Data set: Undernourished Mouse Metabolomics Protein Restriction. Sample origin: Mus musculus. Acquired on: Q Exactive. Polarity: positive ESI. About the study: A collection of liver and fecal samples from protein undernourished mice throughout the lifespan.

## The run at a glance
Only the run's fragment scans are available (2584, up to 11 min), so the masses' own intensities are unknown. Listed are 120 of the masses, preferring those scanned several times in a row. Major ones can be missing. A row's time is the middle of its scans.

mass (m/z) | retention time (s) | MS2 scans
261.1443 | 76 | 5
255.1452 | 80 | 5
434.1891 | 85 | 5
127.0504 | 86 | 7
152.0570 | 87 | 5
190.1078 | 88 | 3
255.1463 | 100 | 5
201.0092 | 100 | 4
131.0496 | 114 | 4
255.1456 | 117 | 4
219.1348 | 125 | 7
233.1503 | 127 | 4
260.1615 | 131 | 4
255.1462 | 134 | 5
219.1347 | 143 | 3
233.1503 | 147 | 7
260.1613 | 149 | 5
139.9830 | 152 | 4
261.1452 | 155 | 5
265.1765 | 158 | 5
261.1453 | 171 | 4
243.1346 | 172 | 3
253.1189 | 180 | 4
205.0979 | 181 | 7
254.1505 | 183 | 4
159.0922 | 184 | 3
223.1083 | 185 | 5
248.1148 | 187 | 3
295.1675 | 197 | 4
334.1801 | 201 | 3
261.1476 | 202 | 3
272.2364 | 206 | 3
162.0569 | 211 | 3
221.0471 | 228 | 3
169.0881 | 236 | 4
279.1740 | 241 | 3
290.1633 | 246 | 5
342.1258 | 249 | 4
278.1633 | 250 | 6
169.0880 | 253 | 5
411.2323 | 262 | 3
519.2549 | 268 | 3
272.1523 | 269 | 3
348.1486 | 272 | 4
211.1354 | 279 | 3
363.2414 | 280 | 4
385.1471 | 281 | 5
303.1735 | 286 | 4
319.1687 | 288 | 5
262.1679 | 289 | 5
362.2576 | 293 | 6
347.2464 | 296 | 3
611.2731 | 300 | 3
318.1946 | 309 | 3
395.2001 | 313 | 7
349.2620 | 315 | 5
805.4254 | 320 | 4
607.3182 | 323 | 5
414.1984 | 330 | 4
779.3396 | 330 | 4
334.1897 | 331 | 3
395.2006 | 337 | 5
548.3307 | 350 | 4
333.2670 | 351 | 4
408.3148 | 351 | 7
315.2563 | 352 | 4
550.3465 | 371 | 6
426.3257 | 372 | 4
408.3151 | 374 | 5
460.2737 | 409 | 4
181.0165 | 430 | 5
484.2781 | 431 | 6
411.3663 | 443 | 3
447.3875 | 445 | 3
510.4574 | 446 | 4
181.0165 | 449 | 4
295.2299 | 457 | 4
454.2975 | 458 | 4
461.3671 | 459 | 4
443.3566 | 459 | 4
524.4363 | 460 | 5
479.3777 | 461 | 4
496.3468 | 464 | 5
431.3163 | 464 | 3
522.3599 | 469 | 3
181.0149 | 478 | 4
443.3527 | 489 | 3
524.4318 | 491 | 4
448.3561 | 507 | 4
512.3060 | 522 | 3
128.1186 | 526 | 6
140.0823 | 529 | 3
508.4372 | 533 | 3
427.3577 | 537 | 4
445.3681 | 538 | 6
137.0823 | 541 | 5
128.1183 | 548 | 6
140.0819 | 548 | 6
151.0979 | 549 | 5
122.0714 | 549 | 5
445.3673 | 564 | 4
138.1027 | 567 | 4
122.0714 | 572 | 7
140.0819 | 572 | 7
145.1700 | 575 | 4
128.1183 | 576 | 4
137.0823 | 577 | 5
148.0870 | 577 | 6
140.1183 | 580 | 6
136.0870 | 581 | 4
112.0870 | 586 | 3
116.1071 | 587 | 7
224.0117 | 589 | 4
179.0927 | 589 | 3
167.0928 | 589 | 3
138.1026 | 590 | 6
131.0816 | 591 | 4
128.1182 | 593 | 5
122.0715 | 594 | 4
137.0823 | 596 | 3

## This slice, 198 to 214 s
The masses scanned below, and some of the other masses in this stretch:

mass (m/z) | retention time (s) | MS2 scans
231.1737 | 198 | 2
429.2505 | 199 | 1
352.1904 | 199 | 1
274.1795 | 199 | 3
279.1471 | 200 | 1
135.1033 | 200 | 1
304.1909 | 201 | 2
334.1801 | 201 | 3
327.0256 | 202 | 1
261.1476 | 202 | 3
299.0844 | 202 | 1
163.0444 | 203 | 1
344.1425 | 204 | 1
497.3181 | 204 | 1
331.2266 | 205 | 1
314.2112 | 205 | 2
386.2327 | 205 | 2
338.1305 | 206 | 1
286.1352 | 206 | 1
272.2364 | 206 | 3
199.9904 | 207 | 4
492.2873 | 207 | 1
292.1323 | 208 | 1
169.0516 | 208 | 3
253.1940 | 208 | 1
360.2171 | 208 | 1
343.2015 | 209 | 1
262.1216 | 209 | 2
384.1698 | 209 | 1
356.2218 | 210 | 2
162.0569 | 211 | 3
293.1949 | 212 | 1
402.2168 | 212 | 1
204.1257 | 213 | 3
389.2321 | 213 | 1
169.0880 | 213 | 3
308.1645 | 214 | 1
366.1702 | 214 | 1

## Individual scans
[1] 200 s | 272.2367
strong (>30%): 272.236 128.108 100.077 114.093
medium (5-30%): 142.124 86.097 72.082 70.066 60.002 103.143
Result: Ion formula probably C14H30N3O2+. This scan alone may not settle the call. Confidence 0.87.
Peak assignments: 70.066 C4H8N+; 72.082 C4H10N+; 86.097 C5H12N+; 100.077 C5H10NO+; 114.093 C6H12NO+; 128.108 C7H14NO+; 142.124 C8H16NO+; 272.236 C14H30N3O2+ precursor

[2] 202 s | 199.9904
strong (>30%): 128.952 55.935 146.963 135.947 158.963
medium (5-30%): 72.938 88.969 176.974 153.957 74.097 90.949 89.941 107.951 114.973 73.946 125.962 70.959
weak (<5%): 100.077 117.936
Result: Likely inorganic or metal-containing ion. Confidence 0.80.

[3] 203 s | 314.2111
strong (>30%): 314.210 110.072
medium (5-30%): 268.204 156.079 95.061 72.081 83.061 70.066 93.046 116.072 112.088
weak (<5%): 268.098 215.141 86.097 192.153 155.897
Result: The ion is C15H28N3O4+. This scan alone may not settle the call. Confidence 0.93.
Peak assignments: 70.066 C4H8N+; 72.081 C4H10N+; 83.061 C4H7N2+; 93.046 C5H5N2+; 95.061 C5H7N2+; 110.072 C5H8N3+; 112.088 C5H10N3+; 116.072 C5H10NO2+; 215.141 C10H19N2O3+ (loss of C5H9NO); 268.204 C14H26N3O2+ (loss of CH2O2); 314.210 C15H28N3O4+ precursor

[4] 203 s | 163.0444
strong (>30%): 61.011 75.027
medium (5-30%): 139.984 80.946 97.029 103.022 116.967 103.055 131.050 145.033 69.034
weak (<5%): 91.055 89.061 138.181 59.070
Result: Losses from the precursor: C2H4O2 to 103.022. Tentative formulas, best first: C6H11O3S+, score 0.49. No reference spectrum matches.

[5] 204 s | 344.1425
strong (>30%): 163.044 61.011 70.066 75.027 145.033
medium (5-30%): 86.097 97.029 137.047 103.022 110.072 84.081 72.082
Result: Tentative formulas, best first: C18H22N3O2S+, score 0.76. The first would be C18H21N3O2S as [M+H]+. Assuming C18H22N3O2S+: assigned ions: 145.033 C6H9O2S+, 110.072 C5H8N3+, 103.022 C4H7OS+, 97.029 C5H5O2+, 86.097 C5H12N+, 84.081 C5H10N+, 75.027 C3H7S+, 72.082 C4H10N+, 70.066 C4H8N+, 61.011 C2H5S+. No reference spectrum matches.

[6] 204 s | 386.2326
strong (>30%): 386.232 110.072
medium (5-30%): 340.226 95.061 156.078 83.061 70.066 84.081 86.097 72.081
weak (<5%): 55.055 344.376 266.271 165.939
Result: Ion formula probably C18H32N3O6+. Confidence 0.89.
Peak assignments: 55.055 C4H7+; 70.066 C4H8N+; 72.081 C4H10N+; 83.061 C4H7N2+; 84.081 C5H10N+; 86.097 C5H12N+; 95.061 C5H7N2+; 110.072 C5H8N3+; 340.226 C17H30N3O4+ (loss of CH2O2); 386.232 C18H32N3O6+ precursor

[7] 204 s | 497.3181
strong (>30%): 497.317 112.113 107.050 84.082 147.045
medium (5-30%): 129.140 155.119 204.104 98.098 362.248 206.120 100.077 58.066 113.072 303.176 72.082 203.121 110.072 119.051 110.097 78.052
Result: Likely formula C28H40N4O4 ([M+H]+, ion C28H41N4O4+). This scan alone may not settle the call. Confidence 0.81.
Peak assignments: 58.066 C3H8N+; 72.082 C4H10N+; 84.082 C5H10N+; 98.098 C6H12N+; 100.077 C5H10NO+; 107.050 C7H7O+; 110.072 C5H8N3+; 110.097 C7H12N+; 112.113 C7H14N+; 113.072 C5H9N2O+; 119.051 C8H7O+; 129.140 C7H17N2+; 147.045 C9H7O2+; 155.119 C8H15N2O+; 204.104 C12H14NO2+; 206.120 C12H16NO2+; 303.176 C22H23O+; 497.317 C28H41N4O4+ precursor
Chance of each structure for C28H40N4O4 [M+H]+: O=C1CC(c2ccc(O)cc2)NCCCNCCCCN(C(=O)CCc2ccc(O)cc2)CCCN1 (in silico) 16%; something else 84%

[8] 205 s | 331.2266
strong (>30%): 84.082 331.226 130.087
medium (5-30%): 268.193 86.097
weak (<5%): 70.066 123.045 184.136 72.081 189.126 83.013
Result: Likely formula C16H30N2O5 ([M+H]+, ion C16H31N2O5+). This scan alone may not settle the call. Confidence 0.85.
Peak assignments: 70.066 C4H8N+; 84.082 C5H10N+; 86.097 C5H12N+; 123.045 C7H7O2+; 130.087 C6H12NO2+; 268.193 C15H26NO3+ (loss of CH5NO2); 331.226 C16H31N2O5+ precursor
Chance of each structure for C16H30N2O5 [M+H]+: NC(CCCCNC(=O)CCCCCCCCC(=O)O)C(=O)O (in silico) 10%; NCCCCC(NC(=O)CCCCCCCCC(=O)O)C(=O)O (in silico) 6%; something else 84%

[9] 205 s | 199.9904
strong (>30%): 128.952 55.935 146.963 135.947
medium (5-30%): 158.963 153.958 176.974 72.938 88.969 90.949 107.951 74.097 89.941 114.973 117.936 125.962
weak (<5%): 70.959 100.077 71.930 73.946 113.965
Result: Likely inorganic or metal-containing ion. Confidence 0.80.

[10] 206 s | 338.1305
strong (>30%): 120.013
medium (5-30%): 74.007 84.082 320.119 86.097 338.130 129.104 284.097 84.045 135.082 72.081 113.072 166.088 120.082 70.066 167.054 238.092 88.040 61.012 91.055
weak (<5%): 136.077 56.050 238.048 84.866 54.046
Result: Losses from the precursor: H2O to 320.119, 3 H2O to 284.097. Low-mass fragments fit 113.072 C5H9N2O+, 88.040 C3H6NO2+, 86.097 C5H12N+, 84.082 C5H10N+, 84.045 C4H6NO+, 72.081 C4H10N+, 70.066 C4H8N+. Tentative formulas, best first: C14H20N5O3S+, score 0.22. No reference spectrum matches.

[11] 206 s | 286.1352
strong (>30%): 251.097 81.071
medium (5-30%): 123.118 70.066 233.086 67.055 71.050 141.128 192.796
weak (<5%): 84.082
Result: Ion formula probably C10H24NO6S+. Confidence 0.70.
Peak assignments: 67.055 C5H7+; 71.050 C4H7O+; 81.071 C6H9+; 123.118 C9H15+; 141.128 C9H17O+; 233.086 C10H17O4S+ (loss of 2 H2O + NH3); 251.097 C10H19O5S+ (loss of H2O + NH3)

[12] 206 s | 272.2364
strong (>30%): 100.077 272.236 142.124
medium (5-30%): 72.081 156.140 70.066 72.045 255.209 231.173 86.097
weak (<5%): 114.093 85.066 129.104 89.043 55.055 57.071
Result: Likely formula C14H29N3O2 ([M+H]+, ion C14H30N3O2+). Confidence 0.82.
Peak assignments: 70.066 C4H8N+; 72.045 C3H6NO+; 72.081 C4H10N+; 86.097 C5H12N+; 100.077 C5H10NO+; 114.093 C6H12NO+; 142.124 C8H16NO+; 156.140 C9H18NO+; 255.209 C14H27N2O2+ (loss of NH3); 272.236 C14H30N3O2+ precursor
Chance of each structure for C14H29N3O2 [M+H]+: CCCCC(=O)NCCCCNCCCNC(C)=O (in silico) 16%; CCCCC(=O)NCCCNCCCCNC(C)=O (in silico) 5%; something else 79%

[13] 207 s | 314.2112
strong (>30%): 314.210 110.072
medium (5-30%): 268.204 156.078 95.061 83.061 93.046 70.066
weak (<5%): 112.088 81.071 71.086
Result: Ion formula probably C15H28N3O4+. This scan alone may not settle the call. Confidence 0.89.
Peak assignments: 70.066 C4H8N+; 81.071 C6H9+; 83.061 C4H7N2+; 93.046 C5H5N2+; 95.061 C5H7N2+; 110.072 C5H8N3+; 112.088 C5H10N3+; 268.204 C14H26N3O2+ (loss of CH2O2); 314.210 C15H28N3O4+ precursor

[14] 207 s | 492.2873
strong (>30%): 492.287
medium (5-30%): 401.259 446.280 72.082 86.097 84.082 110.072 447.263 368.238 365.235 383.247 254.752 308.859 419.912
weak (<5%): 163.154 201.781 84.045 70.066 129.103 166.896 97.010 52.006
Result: Ion formula probably C24H38N5O6+. This scan alone may not settle the call. Confidence 0.75.
Peak assignments: 70.066 C4H8N+; 72.082 C4H10N+; 84.045 C4H6NO+; 84.082 C5H10N+; 86.097 C5H12N+; 110.072 C5H8N3+; 129.103 C6H13N2O+; 163.154 C6H19N4O+; 368.238 C22H30N3O2+; 401.259 C22H33N4O3+ (loss of C2H5NO3); 446.280 C23H36N5O4+ (loss of CH2O2); 447.263 C23H35N4O5+ (loss of CH3NO); 492.287 C24H38N5O6+ precursor

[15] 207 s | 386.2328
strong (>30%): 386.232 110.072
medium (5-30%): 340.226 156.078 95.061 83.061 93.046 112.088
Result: Ion formula probably C18H32N3O6+. Confidence 0.89.
Peak assignments: 83.061 C4H7N2+; 93.046 C5H5N2+; 95.061 C5H7N2+; 110.072 C5H8N3+; 112.088 C5H10N3+; 340.226 C17H30N3O4+ (loss of CH2O2); 386.232 C18H32N3O6+ precursor

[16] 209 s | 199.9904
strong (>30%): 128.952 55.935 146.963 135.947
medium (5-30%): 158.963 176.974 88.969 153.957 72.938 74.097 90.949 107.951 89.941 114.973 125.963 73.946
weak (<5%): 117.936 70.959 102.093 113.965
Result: Likely inorganic or metal-containing ion. Confidence 0.80.

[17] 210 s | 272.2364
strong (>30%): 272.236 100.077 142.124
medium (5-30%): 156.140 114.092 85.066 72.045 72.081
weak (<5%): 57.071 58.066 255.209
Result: Ion formula probably C14H30N3O2+. This scan alone may not settle the call. Confidence 0.62.
Peak assignments: 57.071 C4H9+; 58.066 C3H8N+; 72.045 C3H6NO+; 72.081 C4H10N+; 85.066 C5H9O+; 100.077 C5H10NO+; 114.092 C6H12NO+; 142.124 C8H16NO+; 156.140 C9H18NO+; 272.236 C14H30N3O2+ precursor

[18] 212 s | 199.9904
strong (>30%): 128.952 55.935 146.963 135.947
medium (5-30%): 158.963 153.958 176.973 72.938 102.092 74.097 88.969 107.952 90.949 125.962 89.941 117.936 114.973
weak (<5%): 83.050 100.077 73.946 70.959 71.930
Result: Likely inorganic or metal-containing ion. Confidence 0.80.

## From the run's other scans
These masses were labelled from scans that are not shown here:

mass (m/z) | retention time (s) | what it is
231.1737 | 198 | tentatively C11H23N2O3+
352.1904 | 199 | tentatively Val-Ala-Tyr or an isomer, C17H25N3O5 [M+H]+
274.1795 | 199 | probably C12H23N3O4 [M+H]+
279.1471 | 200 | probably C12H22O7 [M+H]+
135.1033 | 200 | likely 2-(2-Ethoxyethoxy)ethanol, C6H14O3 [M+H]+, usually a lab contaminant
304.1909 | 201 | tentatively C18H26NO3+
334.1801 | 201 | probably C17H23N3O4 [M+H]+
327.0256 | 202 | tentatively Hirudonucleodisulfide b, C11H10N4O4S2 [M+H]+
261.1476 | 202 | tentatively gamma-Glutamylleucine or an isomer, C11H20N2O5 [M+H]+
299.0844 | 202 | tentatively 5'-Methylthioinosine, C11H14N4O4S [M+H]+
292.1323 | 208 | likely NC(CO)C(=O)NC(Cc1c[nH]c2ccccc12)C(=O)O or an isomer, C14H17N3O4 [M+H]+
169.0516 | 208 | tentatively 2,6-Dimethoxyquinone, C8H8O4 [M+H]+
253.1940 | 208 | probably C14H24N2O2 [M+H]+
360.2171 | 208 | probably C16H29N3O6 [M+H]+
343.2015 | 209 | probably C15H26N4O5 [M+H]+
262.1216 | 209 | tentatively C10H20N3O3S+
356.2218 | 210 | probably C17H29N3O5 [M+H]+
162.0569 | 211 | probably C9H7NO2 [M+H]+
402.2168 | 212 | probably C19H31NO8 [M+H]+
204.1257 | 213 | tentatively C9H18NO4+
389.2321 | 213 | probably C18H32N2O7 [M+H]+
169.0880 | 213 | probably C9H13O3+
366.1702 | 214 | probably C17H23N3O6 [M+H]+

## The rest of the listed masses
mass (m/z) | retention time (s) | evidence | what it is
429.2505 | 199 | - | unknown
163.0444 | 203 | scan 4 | unknown
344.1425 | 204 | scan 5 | unknown
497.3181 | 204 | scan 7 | probably C28H40N4O4 [M+H]+
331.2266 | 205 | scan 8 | probably C16H30N2O5 [M+H]+
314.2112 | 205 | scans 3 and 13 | probably C15H28N3O4+
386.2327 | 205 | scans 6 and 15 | tentatively C18H32N3O6+
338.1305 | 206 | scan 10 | unknown
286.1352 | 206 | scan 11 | tentatively C10H24NO6S+
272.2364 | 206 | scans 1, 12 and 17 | probably C14H29N3O2 [M+H]+
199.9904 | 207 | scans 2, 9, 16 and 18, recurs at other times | probably an inorganic or metal-containing ion (perhaps background, or a peak's tail)
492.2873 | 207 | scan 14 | tentatively C24H38N5O6+
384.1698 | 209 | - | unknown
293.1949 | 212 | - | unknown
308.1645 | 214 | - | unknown